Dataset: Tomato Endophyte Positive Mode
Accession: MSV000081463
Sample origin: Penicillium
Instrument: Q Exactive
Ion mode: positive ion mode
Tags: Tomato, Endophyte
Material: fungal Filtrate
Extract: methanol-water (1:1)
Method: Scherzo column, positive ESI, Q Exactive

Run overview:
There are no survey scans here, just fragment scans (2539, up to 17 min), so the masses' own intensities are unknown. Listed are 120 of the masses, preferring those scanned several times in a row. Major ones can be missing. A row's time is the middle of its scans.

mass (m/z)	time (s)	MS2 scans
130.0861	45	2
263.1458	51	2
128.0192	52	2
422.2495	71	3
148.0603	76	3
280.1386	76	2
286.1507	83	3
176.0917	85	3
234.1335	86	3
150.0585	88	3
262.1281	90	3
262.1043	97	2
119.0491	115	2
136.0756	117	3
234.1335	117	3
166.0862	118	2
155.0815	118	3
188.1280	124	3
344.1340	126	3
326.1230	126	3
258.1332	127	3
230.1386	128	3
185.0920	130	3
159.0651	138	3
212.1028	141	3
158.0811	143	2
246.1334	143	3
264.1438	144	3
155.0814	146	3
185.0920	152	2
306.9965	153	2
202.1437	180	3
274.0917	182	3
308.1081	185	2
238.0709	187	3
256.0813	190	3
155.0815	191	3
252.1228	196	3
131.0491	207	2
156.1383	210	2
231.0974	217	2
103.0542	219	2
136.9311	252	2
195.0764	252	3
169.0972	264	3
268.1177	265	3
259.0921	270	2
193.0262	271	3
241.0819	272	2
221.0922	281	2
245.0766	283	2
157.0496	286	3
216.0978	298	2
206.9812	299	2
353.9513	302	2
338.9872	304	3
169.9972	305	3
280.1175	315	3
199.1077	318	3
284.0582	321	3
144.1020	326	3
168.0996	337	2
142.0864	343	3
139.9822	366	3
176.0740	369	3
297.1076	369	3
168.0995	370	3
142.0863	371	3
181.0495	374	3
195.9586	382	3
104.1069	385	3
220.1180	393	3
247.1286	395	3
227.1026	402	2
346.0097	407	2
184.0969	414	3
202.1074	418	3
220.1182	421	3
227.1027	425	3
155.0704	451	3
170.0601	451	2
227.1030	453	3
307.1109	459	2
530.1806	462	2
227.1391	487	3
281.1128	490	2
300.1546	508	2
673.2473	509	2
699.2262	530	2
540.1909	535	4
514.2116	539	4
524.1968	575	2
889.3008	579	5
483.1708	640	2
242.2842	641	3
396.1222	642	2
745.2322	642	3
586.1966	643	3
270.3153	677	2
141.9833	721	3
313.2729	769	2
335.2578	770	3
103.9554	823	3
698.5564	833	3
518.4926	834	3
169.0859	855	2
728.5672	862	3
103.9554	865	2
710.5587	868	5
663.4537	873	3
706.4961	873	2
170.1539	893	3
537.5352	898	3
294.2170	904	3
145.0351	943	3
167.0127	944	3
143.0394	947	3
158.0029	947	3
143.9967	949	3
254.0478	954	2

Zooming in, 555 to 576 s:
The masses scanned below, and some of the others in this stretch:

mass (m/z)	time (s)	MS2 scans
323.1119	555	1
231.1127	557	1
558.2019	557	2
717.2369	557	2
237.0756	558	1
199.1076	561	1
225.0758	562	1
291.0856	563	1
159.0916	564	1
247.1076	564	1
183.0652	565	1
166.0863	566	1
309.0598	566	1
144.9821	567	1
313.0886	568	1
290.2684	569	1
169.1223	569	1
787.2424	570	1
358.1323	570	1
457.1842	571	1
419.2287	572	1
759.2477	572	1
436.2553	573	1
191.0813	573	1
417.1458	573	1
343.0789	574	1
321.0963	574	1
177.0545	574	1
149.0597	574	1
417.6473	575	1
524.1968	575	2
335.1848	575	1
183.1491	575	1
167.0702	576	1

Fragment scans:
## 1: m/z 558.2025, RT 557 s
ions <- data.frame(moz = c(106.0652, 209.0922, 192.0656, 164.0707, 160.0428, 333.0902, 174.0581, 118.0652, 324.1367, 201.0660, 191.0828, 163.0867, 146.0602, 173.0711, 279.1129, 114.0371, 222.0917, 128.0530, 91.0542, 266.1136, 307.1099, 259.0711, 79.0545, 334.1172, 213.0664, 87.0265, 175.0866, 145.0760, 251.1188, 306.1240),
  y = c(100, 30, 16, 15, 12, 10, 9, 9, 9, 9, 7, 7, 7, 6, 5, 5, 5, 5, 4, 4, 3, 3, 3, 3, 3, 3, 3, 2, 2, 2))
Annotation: Ion C26H32N5O7S+, likely [M+H]+ of C26H31N5O7S; structure open. Estimated probability 0.86.
Peak formulas, by exact mass:
  324.1367 = C15H22N3O3S+
  209.0922 = C10H13N2O3+
  192.0656 = C10H10NO3+
  174.0581 = C7H12NO2S+
  173.0711 = C10H9N2O+
  164.0707 = C9H10NO2+
  163.0867 = C9H11N2O+
  160.0428 = C6H10NO2S+
  146.0602 = C9H8NO+
  128.0530 = C6H10NS+
  118.0652 = C8H8N+
  114.0371 = C5H8NS+
  106.0652 = C7H8N+
Structure candidates for C26H31N5O7S [M+H]+, most likely first:
  20% CC1(C)SC(C(NC(=O)C(N)c2ccccc2)C(=O)NC(C(=O)NCC(=O)O)c2ccccc2)NC1C(=O)O (in silico)
  80% something else

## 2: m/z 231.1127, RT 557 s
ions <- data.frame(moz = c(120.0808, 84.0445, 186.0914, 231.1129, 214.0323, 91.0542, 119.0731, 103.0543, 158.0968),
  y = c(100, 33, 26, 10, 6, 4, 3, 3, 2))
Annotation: Composition C13H15N2O2+; not identified further. Estimated probability 1.00.
Peak formulas, by exact mass:
  231.1129 = C13H15N2O2+ precursor
  186.0914 = C12H12NO+ (CH3NO lost)
  120.0808 = C8H10N+ (C5H5NO2 lost)
  84.0445 = C4H6NO+ (C9H9NO lost)

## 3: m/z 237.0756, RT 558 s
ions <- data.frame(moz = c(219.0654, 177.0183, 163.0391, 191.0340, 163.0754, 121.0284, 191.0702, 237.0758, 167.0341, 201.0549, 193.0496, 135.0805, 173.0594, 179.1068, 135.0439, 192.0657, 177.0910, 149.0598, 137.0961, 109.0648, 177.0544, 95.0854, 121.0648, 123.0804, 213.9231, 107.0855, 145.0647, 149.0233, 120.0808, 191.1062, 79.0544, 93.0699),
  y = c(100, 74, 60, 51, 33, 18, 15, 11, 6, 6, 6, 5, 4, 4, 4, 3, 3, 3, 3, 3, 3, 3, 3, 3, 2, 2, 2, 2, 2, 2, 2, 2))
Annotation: Tentatively Orthosporin, CC(O)Cc1cc2cc(O)cc(O)c2c(=O)o1 (C12H12O5, [M+H]+). Estimated probability 0.66. Likely class: Isocoumarins and derivatives.
Peak formulas, by exact mass:
  237.0758 = C12H13O5+ precursor
  219.0654 = C12H11O4+ (H2O lost)
  201.0549 = C12H9O3+ (2 H2O lost)
  193.0496 = C10H9O4+ (C2H4O lost)
  191.0702 = C11H11O3+ (CH2O2 lost)
  191.0340 = C10H7O4+ (C2H6O lost)
  177.0183 = C9H5O4+ (C3H8O lost)
  173.0594 = C11H9O2+ (CH2O2 + H2O lost)
  167.0341 = C8H7O4+ (C4H6O lost)
  163.0754 = C10H11O2+ (C2H2O3 lost)
  163.0391 = C9H7O3+ (C3H6O2 lost)
  135.0805 = C9H11O+ (C3H2O4 lost)
  121.0284 = C7H5O2+ (C5H8O3 lost)
Structure candidates for C12H12O5 [M+H]+, most likely first:
  66% Orthosporin, CC(O)Cc1cc2cc(O)cc(O)c2c(=O)o1
  34% something else

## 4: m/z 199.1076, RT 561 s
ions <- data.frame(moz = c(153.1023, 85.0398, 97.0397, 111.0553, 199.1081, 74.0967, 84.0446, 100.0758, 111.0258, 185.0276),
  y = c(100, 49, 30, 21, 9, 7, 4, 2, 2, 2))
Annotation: Composition C9H15N2O3+; not identified further. Estimated probability 1.00. Likely class: Carboxylic acids and derivatives. Possibly formed in the source.
Peak formulas, by exact mass:
  199.1081 = C9H15N2O3+ precursor
  153.1023 = C8H13N2O+ (CH2O2 lost)
  111.0553 = C5H7N2O+ (C4H8O2 lost)
  97.0397 = C4H5N2O+ (C5H10O2 lost)
  85.0398 = C3H5N2O+ (C6H10O2 lost)
  74.0967 = C4H12N+ (C5H3NO3 lost)

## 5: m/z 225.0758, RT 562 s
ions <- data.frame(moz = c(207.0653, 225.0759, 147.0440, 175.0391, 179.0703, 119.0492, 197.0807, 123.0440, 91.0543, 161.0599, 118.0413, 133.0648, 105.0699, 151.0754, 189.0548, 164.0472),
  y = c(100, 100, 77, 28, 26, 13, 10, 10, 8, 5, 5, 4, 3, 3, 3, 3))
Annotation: Ion C11H13O5+, likely [M+H]+ of C11H12O5; structure open. Estimated probability 0.81.
Peak formulas, by exact mass:
  225.0759 = C11H13O5+ precursor
  207.0653 = C11H11O4+ (H2O lost)
  197.0807 = C10H13O4+ (CO lost)
  179.0703 = C10H11O3+ (CH2O2 lost)
  175.0391 = C10H7O3+
  161.0599 = C10H9O2+ (CH2O2 + H2O lost)
  147.0440 = C9H7O2+ (C2H6O3 lost)
  133.0648 = C9H9O+ (C2H4O4 lost)
  123.0440 = C7H7O2+ (C4H6O3 lost)
  119.0492 = C8H7O+ (C3H6O4 lost)
  91.0543 = C7H7+ (C4H6O5 lost)

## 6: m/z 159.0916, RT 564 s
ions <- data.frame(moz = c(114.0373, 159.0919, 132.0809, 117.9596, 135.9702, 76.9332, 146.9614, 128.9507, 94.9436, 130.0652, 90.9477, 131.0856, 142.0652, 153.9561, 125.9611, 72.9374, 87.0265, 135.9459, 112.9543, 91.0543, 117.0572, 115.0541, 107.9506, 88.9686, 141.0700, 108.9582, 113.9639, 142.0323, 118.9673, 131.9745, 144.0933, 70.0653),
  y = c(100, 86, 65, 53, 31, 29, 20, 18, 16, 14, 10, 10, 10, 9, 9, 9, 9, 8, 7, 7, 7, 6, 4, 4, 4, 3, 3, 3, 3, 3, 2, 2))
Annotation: Composition C10H11N2+; not identified further. Much of the strong signal is not assigned to this ion.

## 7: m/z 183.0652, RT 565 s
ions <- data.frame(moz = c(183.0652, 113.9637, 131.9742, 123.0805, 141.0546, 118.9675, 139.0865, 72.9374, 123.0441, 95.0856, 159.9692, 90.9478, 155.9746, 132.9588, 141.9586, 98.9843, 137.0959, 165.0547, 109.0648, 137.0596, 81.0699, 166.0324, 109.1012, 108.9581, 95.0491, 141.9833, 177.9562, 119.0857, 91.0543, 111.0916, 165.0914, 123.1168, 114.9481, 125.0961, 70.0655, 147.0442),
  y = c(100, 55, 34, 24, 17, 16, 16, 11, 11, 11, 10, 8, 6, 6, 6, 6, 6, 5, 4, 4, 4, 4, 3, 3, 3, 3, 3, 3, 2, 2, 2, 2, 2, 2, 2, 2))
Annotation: Ion C9H11O4+, likely [M+H]+ of C9H10O4; structure open.

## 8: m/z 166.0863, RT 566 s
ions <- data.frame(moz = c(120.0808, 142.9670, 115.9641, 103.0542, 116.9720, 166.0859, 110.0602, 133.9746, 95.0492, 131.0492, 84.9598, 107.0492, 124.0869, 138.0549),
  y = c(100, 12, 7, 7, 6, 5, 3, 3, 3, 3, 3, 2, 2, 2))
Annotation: Composition C9H12NO2+; not identified further. Estimated probability 1.00. Likely class: Carboxylic acids and derivatives.
Peak formulas, by exact mass:
  166.0859 = C9H12NO2+ precursor
  120.0808 = C8H10N+ (CH2O2 lost)
  103.0542 = C8H7+ (CH5NO2 lost)

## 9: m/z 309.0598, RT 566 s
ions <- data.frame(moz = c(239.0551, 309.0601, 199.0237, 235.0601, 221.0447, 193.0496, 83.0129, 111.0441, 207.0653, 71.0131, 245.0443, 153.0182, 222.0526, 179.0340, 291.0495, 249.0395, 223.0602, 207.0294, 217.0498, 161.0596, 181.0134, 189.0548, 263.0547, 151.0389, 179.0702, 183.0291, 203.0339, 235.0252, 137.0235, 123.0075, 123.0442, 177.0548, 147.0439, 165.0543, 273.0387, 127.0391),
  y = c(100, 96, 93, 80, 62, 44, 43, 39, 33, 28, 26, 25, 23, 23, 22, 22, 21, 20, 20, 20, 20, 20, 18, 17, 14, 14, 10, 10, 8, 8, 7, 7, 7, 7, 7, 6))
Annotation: Tentative composition C14H13O8+. Estimated probability 0.78.
Peak formulas, by exact mass:
  309.0601 = C14H13O8+ precursor
  291.0495 = C14H11O7+ (H2O lost)
  273.0387 = C14H9O6+ (2 H2O lost)
  263.0547 = C13H11O6+ (CH2O2 lost)
  249.0395 = C12H9O6+ (C2H4O2 lost)
  245.0443 = C13H9O5+ (CH2O2 + H2O lost)
  239.0551 = C11H11O6+ (C3H2O2 lost)
  235.0601 = C12H11O5+ (C2H2O3 lost)
  223.0602 = C11H11O5+ (C3H2O3 lost)
  222.0526 = C11H10O5+•
  221.0447 = C11H9O5+ (C3H4O3 lost)
  217.0498 = C12H9O4+ (C2H4O4 lost)
  207.0653 = C11H11O4+ (C3H2O4 lost)
  207.0294 = C10H7O5+ (C4H6O3 lost)
  203.0339 = C11H7O4+ (C3H6O4 lost)
  199.0237 = C8H7O6+ (C6H6O2 lost)
  193.0496 = C10H9O4+ (C4H4O4 lost)
  189.0548 = C11H9O3+ (C3H4O5 lost)
  183.0291 = C8H7O5+ (C6H6O3 lost)
  181.0134 = C8H5O5+ (C6H8O3 lost)
  179.0702 = C10H11O3+ (C4H2O5 lost)
  179.0340 = C9H7O4+ (C5H6O4 lost)
  177.0548 = C10H9O3+ (C4H4O5 lost)
  165.0543 = C9H9O3+ (C5H4O5 lost)
  161.0596 = C10H9O2+ (C4H4O6 lost)
  153.0182 = C7H5O4+ (C7H8O4 lost)
  151.0389 = C8H7O3+ (C6H6O5 lost)
  147.0439 = C9H7O2+ (C5H6O6 lost)
  137.0235 = C7H5O3+ (C7H8O5 lost)
  127.0391 = C6H7O3+ (C8H6O5 lost)
  123.0442 = C7H7O2+ (C7H6O6 lost)
  111.0441 = C6H7O2+ (C8H6O6 lost)
  83.0129 = C4H3O2+
  71.0131 = C3H3O2+

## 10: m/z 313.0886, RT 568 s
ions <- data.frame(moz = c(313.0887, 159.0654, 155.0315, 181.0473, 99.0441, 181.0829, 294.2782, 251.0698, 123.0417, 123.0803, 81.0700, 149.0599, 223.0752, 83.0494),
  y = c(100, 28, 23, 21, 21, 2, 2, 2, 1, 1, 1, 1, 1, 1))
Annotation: Ion C12H18NaO8+, likely [M+Na]+ of C12H18O8; structure open. Estimated probability 0.99.
Peak formulas, by exact mass:
  313.0887 = C12H18NaO8+ precursor
  181.0829 = C8H14NaO3+ (C4H4O5 lost)
  181.0473 = C7H10NaO4+ (C5H8O4 lost)
  159.0654 = C7H11O4+ (C5H7NaO4 lost)
  155.0315 = C5H8NaO4+ (C7H10O4 lost)
  123.0417 = C5H8NaO2+ (C7H10O6 lost)
  99.0441 = C5H7O2+
Structure candidates for C12H18O8 [M+Na]+, most likely first:
  17% COC(=O)CCC(=O)OCCOC(=O)CCC(=O)OC
  11% 2-(2-acetyloxypropanoyloxy)ethyl 2-acetyloxypropanoate, CC(=O)OC(C)C(=O)OCCOC(=O)C(C)OC(C)=O
  10% 2,3-diacetyloxypropyl 2-acetyloxypropanoate, CC(=O)OCC(COC(=O)C(C)OC(C)=O)OC(C)=O
  9% 2-(3-acetyloxypropanoyloxy)ethyl 3-acetyloxypropanoate, CC(=O)OCCC(=O)OCCOC(=O)CCOC(C)=O
  53% something else

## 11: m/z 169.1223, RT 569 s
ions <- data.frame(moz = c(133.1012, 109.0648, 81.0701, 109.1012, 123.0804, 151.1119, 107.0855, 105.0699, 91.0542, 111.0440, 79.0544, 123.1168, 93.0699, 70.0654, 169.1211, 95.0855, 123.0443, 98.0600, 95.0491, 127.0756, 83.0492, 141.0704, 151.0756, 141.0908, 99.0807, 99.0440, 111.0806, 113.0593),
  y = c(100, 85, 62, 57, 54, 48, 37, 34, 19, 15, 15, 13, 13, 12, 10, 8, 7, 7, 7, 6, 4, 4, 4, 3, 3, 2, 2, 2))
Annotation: Precursor ion composition C10H17O2+; no structure assigned.
Peak formulas, by exact mass:
  169.1211 = C10H17O2+ precursor
  151.1119 = C10H15O+ (H2O lost)
  133.1012 = C10H13+ (2 H2O lost)
  127.0756 = C7H11O2+ (C3H6 lost)
  123.1168 = C9H15+ (CH2O2 lost)
  123.0804 = C8H11O+ (C2H6O lost)
  111.0440 = C6H7O2+ (C4H10 lost)
  109.1012 = C8H13+ (C2H4O2 lost)
  109.0648 = C7H9O+ (C3H8O lost)
  107.0855 = C8H11+ (C2H6O2 lost)
  105.0699 = C8H9+
  95.0855 = C7H11+ (C3H6O2 lost)
  95.0491 = C6H7O+ (C4H10O lost)
  93.0699 = C7H9+ (C3H8O2 lost)
  91.0542 = C7H7+
  83.0492 = C5H7O+ (C5H10O lost)
  81.0701 = C6H9+ (C4H8O2 lost)
  79.0544 = C6H7+ (C4H10O2 lost)

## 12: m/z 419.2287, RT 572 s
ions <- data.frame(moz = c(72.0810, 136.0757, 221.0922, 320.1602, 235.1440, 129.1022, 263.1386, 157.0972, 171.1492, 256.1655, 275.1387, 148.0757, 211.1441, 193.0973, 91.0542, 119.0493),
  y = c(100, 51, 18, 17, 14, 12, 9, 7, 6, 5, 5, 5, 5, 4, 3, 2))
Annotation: Ion C21H31N4O5+, likely [M+H]+ of C21H30N4O5; structure open. Estimated probability 0.97. Likely class: Carboxylic acids and derivatives.
Peak formulas, by exact mass:
  320.1602 = C16H22N3O4+ (C5H9NO lost)
  275.1387 = C15H19N2O3+ (C6H12N2O2 lost)
  263.1386 = C14H19N2O3+ (C7H12N2O2 lost)
  256.1655 = C12H22N3O3+ (C9H9NO2 lost)
  235.1440 = C13H19N2O2+ (C8H12N2O3 lost)
  221.0922 = C11H13N2O3+ (C10H18N2O2 lost)
  211.1441 = C11H19N2O2+
  193.0973 = C10H13N2O2+
  171.1492 = C9H19N2O+
  157.0972 = C7H13N2O2+
  148.0757 = C9H10NO+
  136.0757 = C8H10NO+
  129.1022 = C6H13N2O+
  72.0810 = C4H10N+
Structure candidates for C21H30N4O5 [M+H]+, most likely first:
  17% CC(C)C1NC(=O)CNC(=O)C(Cc2ccc(O)cc2)NC(=O)C(C(C)C)NC1=O (in silico)
  7% CC(C)C1NC(=O)C(Cc2ccc(O)cc2)NC(=O)CNC(=O)C(C(C)C)NC1=O (in silico)
  76% something else

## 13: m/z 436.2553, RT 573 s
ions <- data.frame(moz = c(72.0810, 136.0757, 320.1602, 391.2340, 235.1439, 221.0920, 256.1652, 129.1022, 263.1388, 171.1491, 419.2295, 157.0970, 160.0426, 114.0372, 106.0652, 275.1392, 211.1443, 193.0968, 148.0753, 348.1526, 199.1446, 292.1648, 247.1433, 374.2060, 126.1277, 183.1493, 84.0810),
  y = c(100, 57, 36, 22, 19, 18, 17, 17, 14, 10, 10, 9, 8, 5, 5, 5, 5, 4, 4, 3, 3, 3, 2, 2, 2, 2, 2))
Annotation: Appears at about the same time as scan 12, and together they fit one molecule, C21H30N4O5, as [M+H]+ there and [M+NH4]+ here. That would make the ion C21H34N5O5+.
Peak formulas, by exact mass:
  419.2295 = C21H31N4O5+ (NH3 lost)
  391.2340 = C20H31N4O4+ (CH3NO lost)
  320.1602 = C16H22N3O4+ (C5H12N2O lost)
  275.1392 = C15H19N2O3+ (C6H15N3O2 lost)
  263.1388 = C14H19N2O3+ (C7H15N3O2 lost)
  256.1652 = C12H22N3O3+ (C9H12N2O2 lost)
  235.1439 = C13H19N2O2+
  221.0920 = C11H13N2O3+
  211.1443 = C11H19N2O2+
  171.1491 = C9H19N2O+
  157.0970 = C7H13N2O2+
  136.0757 = C8H10NO+
  129.1022 = C6H13N2O+
  106.0652 = C7H8N+
  72.0810 = C4H10N+
Structure candidates for C21H30N4O5 [M+NH4]+, most likely first:
  17% CC(C)C1NC(=O)CNC(=O)C(Cc2ccc(O)cc2)NC(=O)C(C(C)C)NC1=O (in silico)
  4% CC(C)C1NC(=O)C(Cc2ccc(O)cc2)NC(=O)CNC(=O)C(C(C)C)NC1=O (in silico)
  79% something else

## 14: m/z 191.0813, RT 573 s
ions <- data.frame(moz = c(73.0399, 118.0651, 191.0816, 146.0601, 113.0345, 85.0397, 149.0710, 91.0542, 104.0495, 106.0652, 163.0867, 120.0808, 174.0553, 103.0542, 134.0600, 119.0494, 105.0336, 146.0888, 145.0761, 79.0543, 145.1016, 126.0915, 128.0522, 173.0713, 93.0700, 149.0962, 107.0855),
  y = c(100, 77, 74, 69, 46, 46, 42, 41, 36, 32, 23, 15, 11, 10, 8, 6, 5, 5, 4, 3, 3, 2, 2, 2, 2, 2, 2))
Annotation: Ion C10H11N2O2+, likely [M+H]+ of C10H10N2O2; structure open. Estimated probability 0.99.
Peak formulas, by exact mass:
  191.0816 = C10H11N2O2+ precursor
  174.0553 = C10H8NO2+ (NH3 lost)
  163.0867 = C9H11N2O+ (CO lost)
  149.0710 = C8H9N2O+ (C2H2O lost)
  146.0601 = C9H8NO+ (CH3NO lost)
  145.0761 = C9H9N2+ (CH2O2 lost)
  134.0600 = C8H8NO+ (C2H3NO lost)
  120.0808 = C8H10N+ (C2HNO2 lost)
  119.0494 = C8H7O+ (C2H4N2O lost)
  118.0651 = C8H8N+ (C2H3NO2 lost)
  113.0345 = C4H5N2O2+ (C6H6 lost)
  106.0652 = C7H8N+ (C3H3NO2 lost)
  105.0336 = C7H5O+ (C3H6N2O lost)
  104.0495 = C7H6N+ (C3H5NO2 lost)
  103.0542 = C8H7+ (C2H4N2O2 lost)
  91.0542 = C7H7+ (C3H4N2O2 lost)
  85.0397 = C3H5N2O+ (C7H6O lost)
  73.0399 = C2H5N2O+ (C8H6O lost)

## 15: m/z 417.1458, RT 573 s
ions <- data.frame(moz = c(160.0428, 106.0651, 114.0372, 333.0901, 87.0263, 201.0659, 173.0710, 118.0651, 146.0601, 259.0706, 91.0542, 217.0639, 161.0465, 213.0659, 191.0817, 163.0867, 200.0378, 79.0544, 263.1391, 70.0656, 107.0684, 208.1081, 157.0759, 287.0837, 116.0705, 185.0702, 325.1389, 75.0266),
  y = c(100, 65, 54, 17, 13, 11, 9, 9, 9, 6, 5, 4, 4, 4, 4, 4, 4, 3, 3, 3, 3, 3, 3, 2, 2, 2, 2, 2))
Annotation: By mass alone: 118.0651 C8H8N+, 106.0651 C7H8N+, 91.0542 C7H7+.

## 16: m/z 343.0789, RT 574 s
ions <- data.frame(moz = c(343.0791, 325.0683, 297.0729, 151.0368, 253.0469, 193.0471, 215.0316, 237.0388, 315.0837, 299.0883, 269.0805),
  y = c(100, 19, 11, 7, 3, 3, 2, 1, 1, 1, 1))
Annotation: Ion C16H16NaO7+, likely [M+Na]+ of C16H16O7; structure open. Estimated probability 0.79.
Peak formulas, by exact mass:
  343.0791 = C16H16NaO7+ precursor
  325.0683 = C16H14NaO6+ (H2O lost)
  315.0837 = C15H16NaO6+ (CO lost)
  299.0883 = C15H16NaO5+ (CO2 lost)
  297.0729 = C15H14NaO5+ (CH2O2 lost)
  253.0469 = C13H10NaO4+ (C3H6O3 lost)
  237.0388 = C11H9O6+ (C5H7NaO lost)
  215.0316 = C10H8NaO4+ (C6H8O3 lost)
  193.0471 = C8H10NaO4+ (C8H6O3 lost)
  151.0368 = C6H8NaO3+ (C10H8O4 lost)

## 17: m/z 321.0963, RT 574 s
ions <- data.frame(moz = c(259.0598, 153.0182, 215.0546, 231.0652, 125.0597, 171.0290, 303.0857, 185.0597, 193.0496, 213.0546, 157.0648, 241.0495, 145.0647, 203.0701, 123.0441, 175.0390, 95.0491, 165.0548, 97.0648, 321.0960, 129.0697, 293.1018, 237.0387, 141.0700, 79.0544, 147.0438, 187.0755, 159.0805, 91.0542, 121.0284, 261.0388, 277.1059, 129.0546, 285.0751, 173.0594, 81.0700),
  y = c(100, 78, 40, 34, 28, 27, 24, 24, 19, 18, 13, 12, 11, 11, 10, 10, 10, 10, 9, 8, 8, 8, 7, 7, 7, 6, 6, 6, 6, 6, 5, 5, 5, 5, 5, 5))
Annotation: Comes out with scan 16, and together they fit one molecule, C16H16O7, as [M+Na]+ there and [M+H]+ here. So this ion is probably C16H17O7+.
Peak formulas, by exact mass:
  321.0960 = C16H17O7+ precursor
  303.0857 = C16H15O6+ (H2O lost)
  293.1018 = C15H17O6+ (CO lost)
  285.0751 = C16H13O5+ (2 H2O lost)
  261.0388 = C13H9O6+ (C3H8O lost)
  259.0598 = C14H11O5+ (C2H6O2 lost)
  241.0495 = C14H9O4+
  237.0387 = C11H9O6+ (C5H8O lost)
  231.0652 = C13H11O4+ (C3H6O3 lost)
  215.0546 = C9H11O6+ (C7H6O lost)
  213.0546 = C13H9O3+ (C3H8O4 lost)
  203.0701 = C12H11O3+ (C4H6O4 lost)
  193.0496 = C10H9O4+ (C6H8O3 lost)
  187.0755 = C12H11O2+ (C4H6O5 lost)
  185.0597 = C12H9O2+ (C4H8O5 lost)
  175.0390 = C10H7O3+ (C6H10O4 lost)
  173.0594 = C11H9O2+ (C5H8O5 lost)
  171.0290 = C7H7O5+ (C9H10O2 lost)
  165.0548 = C9H9O3+ (C7H8O4 lost)
  159.0805 = C11H11O+ (C5H6O6 lost)
  157.0648 = C11H9O+ (C5H8O6 lost)
  153.0182 = C7H5O4+ (C9H12O3 lost)
  147.0438 = C9H7O2+ (C7H10O5 lost)
  145.0647 = C10H9O+ (C6H8O6 lost)
  141.0700 = C11H9+ (C5H8O7 lost)
  129.0697 = C10H9+ (C6H8O7 lost)
  129.0546 = C6H9O3+ (C10H8O4 lost)
  125.0597 = C7H9O2+ (C9H8O5 lost)
  123.0441 = C7H7O2+ (C9H10O5 lost)
  121.0284 = C7H5O2+
  97.0648 = C6H9O+
  95.0491 = C6H7O+
  91.0542 = C7H7+
  81.0700 = C6H9+
  79.0544 = C6H7+

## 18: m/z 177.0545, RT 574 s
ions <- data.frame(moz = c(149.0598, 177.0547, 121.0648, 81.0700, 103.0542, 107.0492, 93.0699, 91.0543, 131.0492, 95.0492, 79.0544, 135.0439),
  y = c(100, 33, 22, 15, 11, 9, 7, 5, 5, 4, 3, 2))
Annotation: Composition C10H9O3+; not identified further. Estimated probability 1.00. Likely class: Benzofurans.
Peak formulas, by exact mass:
  177.0547 = C10H9O3+ precursor
  149.0598 = C9H9O2+ (CO lost)
  131.0492 = C9H7O+ (CH2O2 lost)
  121.0648 = C8H9O+ (C2O2 lost)
  107.0492 = C7H7O+ (C3H2O2 lost)
  103.0542 = C8H7+ (C2H2O3 lost)
  93.0699 = C7H9+ (C3O3 lost)
  91.0543 = C7H7+ (C3H2O3 lost)

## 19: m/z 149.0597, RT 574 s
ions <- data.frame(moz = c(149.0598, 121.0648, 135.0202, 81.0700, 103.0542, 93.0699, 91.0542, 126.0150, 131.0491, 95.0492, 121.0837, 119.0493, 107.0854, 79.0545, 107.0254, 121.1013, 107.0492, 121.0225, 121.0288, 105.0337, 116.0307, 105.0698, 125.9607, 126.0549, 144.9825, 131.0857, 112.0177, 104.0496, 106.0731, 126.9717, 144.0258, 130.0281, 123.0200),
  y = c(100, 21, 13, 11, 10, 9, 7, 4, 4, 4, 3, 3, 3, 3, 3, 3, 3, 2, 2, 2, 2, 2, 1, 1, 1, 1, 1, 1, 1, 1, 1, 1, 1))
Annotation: Composition C9H9O2+; not identified further. Estimated probability 1.00.
Peak formulas, by exact mass:
  149.0598 = C9H9O2+ precursor
  131.0491 = C9H7O+ (H2O lost)
  121.0648 = C8H9O+ (CO lost)
  121.0288 = C7H5O2+ (C2H4 lost)
  119.0493 = C8H7O+ (CH2O lost)
  107.0492 = C7H7O+ (C2H2O lost)
  105.0698 = C8H9+ (CO2 lost)
  105.0337 = C7H5O+ (C2H4O lost)
  103.0542 = C8H7+ (CH2O2 lost)
  95.0492 = C6H7O+ (C3H2O lost)
  93.0699 = C7H9+ (C2O2 lost)
  91.0542 = C7H7+ (C2H2O2 lost)
  79.0545 = C6H7+ (C3H2O2 lost)

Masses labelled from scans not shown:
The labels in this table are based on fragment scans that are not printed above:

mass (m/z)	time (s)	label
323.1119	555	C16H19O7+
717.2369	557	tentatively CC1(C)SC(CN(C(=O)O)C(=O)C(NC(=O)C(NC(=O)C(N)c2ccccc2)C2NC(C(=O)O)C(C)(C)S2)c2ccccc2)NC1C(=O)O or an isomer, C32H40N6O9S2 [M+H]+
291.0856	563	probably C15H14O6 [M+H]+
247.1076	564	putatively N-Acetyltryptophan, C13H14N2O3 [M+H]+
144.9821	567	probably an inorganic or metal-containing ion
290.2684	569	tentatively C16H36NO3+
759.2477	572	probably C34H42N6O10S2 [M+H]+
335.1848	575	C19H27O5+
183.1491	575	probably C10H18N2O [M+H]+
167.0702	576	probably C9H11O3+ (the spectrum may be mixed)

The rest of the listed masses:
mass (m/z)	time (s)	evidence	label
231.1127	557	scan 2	C13H15N2O2+
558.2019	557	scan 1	probably C26H31N5O7S [M+H]+
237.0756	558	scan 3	tentatively Orthosporin, C12H12O5 [M+H]+
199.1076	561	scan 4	C9H15N2O3+
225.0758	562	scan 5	probably C11H12O5 [M+H]+
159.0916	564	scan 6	probably C10H11N2+ (the spectrum may be mixed)
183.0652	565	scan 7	probably C9H10O4 [M+H]+
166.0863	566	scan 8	C9H12NO2+
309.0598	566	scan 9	tentatively C14H13O8+
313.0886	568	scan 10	probably C12H18O8 [M+Na]+
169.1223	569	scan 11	C10H17O2+
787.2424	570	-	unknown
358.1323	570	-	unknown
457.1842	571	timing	probably [M+K]+ of the molecule that gives 419.2287 (C21H30N4O5)
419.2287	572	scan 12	probably C21H30N4O5 [M+H]+
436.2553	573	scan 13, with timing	probably [M+NH4]+ of the molecule that gives 419.2287 (C21H30N4O5)
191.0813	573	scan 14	probably C10H10N2O2 [M+H]+
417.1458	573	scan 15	unknown
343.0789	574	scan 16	probably C16H16O7 [M+Na]+
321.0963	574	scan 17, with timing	probably [M+H]+ of the molecule that gives 343.0789 (C16H16O7)
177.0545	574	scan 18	C10H9O3+
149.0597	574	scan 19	C9H9O2+
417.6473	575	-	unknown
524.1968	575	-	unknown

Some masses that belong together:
- At 572 s, 3 masses probably come from one molecule, C21H30N4O5: 419.2287 [M+H]+, 436.2553 [M+NH4]+ and 457.1842 [M+K]+.
- At 574 s, 2 masses probably come from one molecule, C16H16O7: 343.0789 [M+Na]+ and 321.0963 [M+H]+.